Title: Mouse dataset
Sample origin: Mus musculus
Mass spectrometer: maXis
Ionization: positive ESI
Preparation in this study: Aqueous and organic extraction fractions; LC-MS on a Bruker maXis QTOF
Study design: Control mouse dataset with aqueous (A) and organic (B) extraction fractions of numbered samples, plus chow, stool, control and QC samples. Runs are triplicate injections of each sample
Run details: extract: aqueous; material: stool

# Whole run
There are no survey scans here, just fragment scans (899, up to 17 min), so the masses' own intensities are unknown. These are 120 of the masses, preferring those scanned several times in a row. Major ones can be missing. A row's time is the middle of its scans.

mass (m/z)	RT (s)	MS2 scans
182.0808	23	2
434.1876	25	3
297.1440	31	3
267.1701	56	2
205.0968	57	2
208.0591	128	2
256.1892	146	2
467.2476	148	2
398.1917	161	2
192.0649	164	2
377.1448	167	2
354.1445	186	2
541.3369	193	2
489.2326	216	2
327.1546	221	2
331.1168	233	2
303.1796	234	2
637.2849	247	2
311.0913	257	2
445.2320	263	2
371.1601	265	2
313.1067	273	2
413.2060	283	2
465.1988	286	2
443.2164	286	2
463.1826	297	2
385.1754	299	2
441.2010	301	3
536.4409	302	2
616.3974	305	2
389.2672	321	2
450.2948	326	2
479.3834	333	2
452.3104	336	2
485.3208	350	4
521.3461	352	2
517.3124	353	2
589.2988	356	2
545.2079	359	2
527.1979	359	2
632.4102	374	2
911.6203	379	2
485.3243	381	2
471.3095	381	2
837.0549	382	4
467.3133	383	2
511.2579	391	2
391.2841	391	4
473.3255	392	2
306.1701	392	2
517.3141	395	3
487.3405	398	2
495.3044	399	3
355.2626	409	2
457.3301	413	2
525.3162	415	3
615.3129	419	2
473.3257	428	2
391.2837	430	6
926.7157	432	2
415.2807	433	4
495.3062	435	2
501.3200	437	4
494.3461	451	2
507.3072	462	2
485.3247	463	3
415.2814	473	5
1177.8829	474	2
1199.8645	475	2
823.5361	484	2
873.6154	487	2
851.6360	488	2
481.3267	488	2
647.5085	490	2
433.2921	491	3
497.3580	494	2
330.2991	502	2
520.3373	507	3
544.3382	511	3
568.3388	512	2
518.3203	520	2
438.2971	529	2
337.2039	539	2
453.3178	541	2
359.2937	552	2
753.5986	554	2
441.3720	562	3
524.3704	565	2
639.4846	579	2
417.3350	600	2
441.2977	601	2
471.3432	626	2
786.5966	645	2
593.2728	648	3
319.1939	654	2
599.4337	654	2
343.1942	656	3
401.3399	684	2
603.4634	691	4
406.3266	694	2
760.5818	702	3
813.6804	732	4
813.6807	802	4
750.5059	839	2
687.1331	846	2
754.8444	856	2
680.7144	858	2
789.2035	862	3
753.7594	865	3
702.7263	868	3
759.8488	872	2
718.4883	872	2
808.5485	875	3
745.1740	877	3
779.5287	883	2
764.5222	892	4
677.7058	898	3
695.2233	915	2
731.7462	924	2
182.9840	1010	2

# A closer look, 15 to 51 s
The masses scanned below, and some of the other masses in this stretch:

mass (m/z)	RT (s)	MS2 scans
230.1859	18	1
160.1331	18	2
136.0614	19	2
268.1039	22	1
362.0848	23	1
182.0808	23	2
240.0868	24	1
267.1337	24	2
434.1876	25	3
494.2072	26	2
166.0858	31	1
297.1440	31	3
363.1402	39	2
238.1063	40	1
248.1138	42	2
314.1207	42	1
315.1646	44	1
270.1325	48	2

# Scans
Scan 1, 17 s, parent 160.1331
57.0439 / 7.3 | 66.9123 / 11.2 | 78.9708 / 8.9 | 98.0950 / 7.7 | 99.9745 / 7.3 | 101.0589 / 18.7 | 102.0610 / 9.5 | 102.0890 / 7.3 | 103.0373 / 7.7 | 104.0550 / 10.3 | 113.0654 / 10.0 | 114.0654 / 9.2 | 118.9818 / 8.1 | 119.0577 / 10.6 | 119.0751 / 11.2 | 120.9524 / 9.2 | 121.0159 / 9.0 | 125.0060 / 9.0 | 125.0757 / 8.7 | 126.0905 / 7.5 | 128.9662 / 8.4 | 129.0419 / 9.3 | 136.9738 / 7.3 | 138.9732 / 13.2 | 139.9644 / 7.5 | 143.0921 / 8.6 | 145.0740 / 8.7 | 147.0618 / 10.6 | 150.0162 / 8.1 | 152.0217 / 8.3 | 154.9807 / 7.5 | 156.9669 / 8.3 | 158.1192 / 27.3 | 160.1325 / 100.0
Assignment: Fragment formulas: 126.0905 C7H12NO+, 101.0589 C5H9O2+, 98.0950 C6H12N+. Ion formula probably C8H18NO2+.

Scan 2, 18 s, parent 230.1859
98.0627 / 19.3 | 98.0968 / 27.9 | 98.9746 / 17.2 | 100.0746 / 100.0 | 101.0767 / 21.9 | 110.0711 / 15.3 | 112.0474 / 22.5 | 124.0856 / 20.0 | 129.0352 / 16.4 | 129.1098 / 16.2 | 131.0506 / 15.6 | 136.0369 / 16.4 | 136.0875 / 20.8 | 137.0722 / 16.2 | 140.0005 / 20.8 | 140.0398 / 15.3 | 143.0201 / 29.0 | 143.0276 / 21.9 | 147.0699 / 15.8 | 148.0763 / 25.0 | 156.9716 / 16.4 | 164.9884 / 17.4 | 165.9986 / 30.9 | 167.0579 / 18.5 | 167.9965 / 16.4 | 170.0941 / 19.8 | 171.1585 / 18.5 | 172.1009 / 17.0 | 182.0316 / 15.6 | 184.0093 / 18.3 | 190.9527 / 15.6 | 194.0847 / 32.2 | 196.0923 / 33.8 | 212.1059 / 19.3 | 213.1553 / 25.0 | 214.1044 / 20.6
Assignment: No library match. No formula scored well. By mass alone: 98.0968 C6H12N+.

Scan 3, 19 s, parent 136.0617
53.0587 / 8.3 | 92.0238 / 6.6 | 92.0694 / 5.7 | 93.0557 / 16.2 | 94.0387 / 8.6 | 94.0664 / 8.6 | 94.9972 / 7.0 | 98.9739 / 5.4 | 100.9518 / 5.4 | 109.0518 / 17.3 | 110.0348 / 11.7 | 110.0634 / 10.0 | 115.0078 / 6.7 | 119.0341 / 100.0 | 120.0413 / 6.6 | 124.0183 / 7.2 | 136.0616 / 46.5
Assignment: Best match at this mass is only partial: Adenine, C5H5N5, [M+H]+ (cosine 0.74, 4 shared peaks). No formula scored well. Losses from the precursor: NH3 to 119.0341, HNCO to 93.0557.

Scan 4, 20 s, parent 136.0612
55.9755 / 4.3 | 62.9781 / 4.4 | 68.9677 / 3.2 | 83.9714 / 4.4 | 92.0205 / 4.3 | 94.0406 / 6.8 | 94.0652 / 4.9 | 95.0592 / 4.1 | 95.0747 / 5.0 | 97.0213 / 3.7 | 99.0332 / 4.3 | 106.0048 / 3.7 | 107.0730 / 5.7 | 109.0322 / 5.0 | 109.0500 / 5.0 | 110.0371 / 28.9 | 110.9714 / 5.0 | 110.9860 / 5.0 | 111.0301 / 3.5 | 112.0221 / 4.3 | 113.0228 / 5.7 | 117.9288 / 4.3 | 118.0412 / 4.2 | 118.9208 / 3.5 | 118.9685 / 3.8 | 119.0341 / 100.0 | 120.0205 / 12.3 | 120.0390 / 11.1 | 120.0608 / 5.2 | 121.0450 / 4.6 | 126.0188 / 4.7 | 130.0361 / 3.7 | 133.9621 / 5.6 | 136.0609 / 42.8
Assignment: The ion is C5H6N5+. A better scan would help confirm this.

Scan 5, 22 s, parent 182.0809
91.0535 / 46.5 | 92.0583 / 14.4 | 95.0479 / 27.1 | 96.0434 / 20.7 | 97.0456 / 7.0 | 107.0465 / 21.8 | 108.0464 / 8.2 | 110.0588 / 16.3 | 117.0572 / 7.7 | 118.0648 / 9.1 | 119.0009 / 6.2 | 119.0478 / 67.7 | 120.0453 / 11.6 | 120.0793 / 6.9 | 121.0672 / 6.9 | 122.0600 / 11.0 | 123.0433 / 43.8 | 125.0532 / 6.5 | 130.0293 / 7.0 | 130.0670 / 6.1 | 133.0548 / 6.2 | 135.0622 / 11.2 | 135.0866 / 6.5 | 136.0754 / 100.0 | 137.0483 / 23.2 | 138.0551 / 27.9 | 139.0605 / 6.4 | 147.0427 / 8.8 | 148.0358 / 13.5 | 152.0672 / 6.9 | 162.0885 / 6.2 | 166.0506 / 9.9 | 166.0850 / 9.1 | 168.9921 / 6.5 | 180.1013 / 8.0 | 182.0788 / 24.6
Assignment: [M+H]+ of C9H11NO3, probably Tyrosine, NC(Cc1ccc(O)cc1)C(=O)O.
Candidates for C9H11NO3 [M+H]+, with the chance of each: Tyrosine, NC(Cc1ccc(O)cc1)C(=O)O 80%; none of these 20%

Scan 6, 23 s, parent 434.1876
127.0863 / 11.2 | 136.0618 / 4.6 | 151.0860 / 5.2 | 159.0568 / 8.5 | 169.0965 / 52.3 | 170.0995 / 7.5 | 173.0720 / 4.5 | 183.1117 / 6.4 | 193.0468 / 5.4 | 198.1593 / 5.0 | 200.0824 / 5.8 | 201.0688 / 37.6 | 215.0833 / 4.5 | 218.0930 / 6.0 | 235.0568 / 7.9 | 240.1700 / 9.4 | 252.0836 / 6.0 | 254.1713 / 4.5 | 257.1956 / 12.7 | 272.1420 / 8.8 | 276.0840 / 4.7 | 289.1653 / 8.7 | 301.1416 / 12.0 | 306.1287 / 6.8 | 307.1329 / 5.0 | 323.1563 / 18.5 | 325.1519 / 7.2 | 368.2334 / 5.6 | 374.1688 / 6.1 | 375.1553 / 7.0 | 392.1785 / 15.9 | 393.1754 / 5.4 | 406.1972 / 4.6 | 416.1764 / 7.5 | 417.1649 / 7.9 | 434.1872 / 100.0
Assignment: Ion C17H32N5O4S2+, likely [M+H]+ of C17H31N5O4S2; structure open. A better scan would help confirm this.

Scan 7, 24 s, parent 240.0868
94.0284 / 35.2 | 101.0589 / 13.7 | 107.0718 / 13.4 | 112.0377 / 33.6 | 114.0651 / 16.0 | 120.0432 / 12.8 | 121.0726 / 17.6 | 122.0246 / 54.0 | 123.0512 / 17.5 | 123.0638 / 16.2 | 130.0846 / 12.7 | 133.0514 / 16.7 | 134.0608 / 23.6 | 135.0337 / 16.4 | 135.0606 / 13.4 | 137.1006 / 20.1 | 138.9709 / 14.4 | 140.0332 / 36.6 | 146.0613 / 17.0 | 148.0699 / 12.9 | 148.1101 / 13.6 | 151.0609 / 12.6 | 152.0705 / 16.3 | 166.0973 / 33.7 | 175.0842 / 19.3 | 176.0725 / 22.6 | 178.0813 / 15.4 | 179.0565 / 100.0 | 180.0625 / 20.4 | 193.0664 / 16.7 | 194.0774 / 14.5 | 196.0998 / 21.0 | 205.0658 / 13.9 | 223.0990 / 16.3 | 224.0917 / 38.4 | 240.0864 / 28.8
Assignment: Ion C11H14NO5+, likely [M+H]+ of C11H13NO5; structure open.

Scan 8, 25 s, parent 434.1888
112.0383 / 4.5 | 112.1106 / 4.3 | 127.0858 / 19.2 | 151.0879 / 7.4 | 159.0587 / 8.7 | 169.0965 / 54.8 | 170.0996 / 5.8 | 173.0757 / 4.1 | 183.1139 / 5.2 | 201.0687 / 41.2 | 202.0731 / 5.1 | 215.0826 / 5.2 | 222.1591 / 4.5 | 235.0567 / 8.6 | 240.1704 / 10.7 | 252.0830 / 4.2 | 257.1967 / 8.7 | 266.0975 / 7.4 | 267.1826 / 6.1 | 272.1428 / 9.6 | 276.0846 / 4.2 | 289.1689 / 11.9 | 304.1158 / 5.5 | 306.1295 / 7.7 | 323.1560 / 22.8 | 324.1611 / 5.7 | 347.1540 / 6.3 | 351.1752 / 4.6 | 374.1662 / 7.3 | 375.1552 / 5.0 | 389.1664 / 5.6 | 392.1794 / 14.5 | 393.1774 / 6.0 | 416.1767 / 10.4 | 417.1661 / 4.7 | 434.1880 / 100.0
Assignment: Ion C17H32N5O4S2+, likely [M+H]+ of C17H31N5O4S2; structure open.

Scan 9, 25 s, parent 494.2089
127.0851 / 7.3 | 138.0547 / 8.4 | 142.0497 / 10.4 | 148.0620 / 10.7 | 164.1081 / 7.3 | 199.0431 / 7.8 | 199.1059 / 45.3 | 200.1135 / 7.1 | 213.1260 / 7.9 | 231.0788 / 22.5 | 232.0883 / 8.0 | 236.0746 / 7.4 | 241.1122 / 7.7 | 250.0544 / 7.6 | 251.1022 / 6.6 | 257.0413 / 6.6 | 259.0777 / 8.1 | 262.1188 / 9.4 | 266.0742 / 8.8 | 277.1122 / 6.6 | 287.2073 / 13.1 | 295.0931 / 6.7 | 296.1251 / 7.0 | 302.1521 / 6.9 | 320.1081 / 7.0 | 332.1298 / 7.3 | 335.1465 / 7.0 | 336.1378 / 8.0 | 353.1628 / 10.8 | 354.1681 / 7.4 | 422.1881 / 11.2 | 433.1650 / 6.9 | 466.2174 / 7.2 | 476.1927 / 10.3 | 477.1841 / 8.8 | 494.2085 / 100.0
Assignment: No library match. Tentative formulas, best first: C27H32N3O4S+ 0.23. By mass alone: 142.0497 C6H8NO3+.

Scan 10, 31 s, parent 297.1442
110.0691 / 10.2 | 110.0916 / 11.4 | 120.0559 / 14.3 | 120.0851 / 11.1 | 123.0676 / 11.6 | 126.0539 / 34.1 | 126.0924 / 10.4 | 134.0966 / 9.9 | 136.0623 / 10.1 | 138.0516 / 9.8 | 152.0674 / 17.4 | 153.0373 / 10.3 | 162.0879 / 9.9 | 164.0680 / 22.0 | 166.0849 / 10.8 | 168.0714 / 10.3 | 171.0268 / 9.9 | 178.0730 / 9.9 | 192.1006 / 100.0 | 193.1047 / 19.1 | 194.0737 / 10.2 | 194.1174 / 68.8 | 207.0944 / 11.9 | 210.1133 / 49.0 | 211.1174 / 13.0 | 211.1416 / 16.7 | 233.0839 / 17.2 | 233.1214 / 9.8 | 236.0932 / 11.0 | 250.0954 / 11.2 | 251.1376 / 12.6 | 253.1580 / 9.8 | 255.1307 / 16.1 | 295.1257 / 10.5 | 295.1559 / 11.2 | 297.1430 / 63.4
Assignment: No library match. Tentative formulas, best first: C14H21N2O5+ 0.84. The first would be C14H20N2O5 as [M+H]+. Losses from the precursor: CH2O2 to 251.1376. By mass alone: 134.0966 C9H12N+.

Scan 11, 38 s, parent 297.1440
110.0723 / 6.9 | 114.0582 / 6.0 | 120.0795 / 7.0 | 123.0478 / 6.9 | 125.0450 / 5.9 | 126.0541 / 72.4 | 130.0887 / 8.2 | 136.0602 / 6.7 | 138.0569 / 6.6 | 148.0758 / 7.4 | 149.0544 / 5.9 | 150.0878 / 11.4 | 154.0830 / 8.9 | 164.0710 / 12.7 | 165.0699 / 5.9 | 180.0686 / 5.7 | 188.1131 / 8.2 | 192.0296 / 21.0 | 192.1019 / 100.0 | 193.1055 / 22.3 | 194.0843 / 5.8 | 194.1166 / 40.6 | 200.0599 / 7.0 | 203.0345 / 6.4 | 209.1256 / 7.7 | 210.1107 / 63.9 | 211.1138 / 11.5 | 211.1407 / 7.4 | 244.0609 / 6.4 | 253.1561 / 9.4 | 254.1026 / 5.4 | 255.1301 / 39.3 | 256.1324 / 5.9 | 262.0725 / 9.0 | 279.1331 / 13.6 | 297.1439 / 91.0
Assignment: Ion formula probably C14H21N2O5+.
Candidates for C14H20N2O5 [M+H]+, with the chance of each: CC(=O)NC(CCCCn1cc(O)c(=O)cc1C)C(=O)O (in silico) 9%; CC(=O)NC(CCCCn1ccc(=O)c(O)c1C)C(=O)O (in silico) 4%; none of these 87%

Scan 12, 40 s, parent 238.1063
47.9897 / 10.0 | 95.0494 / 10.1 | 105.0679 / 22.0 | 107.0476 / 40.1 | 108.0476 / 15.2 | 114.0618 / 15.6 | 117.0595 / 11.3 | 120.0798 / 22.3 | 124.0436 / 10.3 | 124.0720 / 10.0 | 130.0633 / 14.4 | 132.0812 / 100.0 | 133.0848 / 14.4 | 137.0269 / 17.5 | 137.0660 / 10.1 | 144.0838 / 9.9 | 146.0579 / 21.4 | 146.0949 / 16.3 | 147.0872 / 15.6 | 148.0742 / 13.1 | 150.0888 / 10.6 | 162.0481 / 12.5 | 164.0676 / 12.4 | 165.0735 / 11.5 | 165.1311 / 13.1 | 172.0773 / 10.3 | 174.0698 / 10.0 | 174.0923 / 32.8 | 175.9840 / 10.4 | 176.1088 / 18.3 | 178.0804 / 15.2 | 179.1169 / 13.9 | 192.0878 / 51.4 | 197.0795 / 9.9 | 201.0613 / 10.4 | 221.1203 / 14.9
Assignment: Ion C12H16NO4+, likely [M+H]+ of C12H15NO4; structure open.

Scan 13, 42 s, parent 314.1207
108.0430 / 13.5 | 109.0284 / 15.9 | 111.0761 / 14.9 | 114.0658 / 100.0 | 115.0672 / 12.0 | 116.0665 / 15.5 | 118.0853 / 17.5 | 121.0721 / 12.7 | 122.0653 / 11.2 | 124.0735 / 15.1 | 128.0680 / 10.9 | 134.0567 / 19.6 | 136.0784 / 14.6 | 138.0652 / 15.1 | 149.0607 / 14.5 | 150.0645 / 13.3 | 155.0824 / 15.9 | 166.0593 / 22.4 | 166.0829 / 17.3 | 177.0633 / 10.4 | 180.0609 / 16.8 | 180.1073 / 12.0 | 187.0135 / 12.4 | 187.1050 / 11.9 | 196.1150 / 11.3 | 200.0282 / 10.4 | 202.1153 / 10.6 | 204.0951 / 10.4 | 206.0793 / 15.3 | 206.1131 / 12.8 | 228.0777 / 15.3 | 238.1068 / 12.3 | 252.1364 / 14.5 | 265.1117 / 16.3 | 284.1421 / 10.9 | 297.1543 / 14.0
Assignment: Ion formula probably C14H20NO7+. The call may need more than this one scan.

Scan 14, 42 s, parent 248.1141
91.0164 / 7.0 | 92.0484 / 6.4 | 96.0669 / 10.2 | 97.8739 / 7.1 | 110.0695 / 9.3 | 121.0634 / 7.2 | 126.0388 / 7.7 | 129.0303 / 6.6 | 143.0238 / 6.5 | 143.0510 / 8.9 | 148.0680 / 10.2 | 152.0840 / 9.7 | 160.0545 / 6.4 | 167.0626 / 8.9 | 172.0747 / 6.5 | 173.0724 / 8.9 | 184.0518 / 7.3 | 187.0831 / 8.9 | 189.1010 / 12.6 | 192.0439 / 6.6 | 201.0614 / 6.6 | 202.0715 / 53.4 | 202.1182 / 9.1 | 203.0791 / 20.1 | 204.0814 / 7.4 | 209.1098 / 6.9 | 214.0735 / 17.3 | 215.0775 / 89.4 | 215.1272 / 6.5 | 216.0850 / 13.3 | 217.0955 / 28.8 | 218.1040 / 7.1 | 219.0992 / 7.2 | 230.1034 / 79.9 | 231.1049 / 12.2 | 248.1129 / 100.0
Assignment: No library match. No formula scored well. Losses from the precursor: H2O to 230.1034, C2H6O to 202.0715.

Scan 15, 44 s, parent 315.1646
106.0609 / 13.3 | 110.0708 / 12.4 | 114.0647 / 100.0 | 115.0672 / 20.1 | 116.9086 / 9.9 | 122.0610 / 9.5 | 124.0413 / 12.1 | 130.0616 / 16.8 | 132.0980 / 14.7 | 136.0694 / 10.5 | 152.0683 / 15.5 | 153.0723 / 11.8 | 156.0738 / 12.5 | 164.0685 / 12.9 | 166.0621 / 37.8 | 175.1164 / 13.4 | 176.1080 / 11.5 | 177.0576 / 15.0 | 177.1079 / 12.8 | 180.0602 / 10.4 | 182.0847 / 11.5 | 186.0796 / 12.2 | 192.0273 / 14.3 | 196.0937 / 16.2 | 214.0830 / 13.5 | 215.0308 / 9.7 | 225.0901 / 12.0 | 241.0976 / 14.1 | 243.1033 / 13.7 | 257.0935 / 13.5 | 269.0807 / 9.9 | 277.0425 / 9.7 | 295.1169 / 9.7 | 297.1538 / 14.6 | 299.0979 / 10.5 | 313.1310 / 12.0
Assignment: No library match. No formula scored well. Losses from the precursor: H2O to 297.1538. By mass alone: 114.0647 C4H8N3O+.

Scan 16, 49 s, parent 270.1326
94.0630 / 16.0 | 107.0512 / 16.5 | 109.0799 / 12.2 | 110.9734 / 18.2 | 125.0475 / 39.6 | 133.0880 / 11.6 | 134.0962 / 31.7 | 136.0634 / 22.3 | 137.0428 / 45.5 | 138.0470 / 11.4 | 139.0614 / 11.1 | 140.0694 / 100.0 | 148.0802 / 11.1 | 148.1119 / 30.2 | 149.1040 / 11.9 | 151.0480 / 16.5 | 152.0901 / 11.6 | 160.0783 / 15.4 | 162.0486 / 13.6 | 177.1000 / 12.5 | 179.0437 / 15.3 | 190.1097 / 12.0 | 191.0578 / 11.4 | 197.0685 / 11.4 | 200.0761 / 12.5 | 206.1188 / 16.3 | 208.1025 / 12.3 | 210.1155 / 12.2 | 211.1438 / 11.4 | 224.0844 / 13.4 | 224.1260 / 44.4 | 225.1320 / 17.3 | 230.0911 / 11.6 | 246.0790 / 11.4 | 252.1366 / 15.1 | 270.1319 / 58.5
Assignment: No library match. Tentative formulas, best first: C13H20NO5+ 0.80. The first would be C13H19NO5 as [M+H]+. Losses from the precursor: CH2O2 to 224.1260. By mass alone: 148.1119 C10H14N+, 134.0962 C9H12N+.

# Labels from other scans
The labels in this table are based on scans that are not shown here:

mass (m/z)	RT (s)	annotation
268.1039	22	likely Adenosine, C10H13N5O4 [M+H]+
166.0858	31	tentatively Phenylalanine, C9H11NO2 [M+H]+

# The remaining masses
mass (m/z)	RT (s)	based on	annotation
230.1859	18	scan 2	unknown
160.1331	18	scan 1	tentatively C8H18NO2+
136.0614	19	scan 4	probably C5H6N5+
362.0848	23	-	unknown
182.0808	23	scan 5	likely Tyrosine, C9H11NO3 [M+H]+
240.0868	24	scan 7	probably C11H13NO5 [M+H]+
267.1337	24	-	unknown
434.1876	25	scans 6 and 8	probably C17H31N5O4S2 [M+H]+
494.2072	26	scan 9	unknown
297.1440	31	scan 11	tentatively C14H21N2O5+
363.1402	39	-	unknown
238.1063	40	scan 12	probably C12H15NO4 [M+H]+
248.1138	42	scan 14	unknown
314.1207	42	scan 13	tentatively C14H20NO7+
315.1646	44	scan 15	unknown
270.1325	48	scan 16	unknown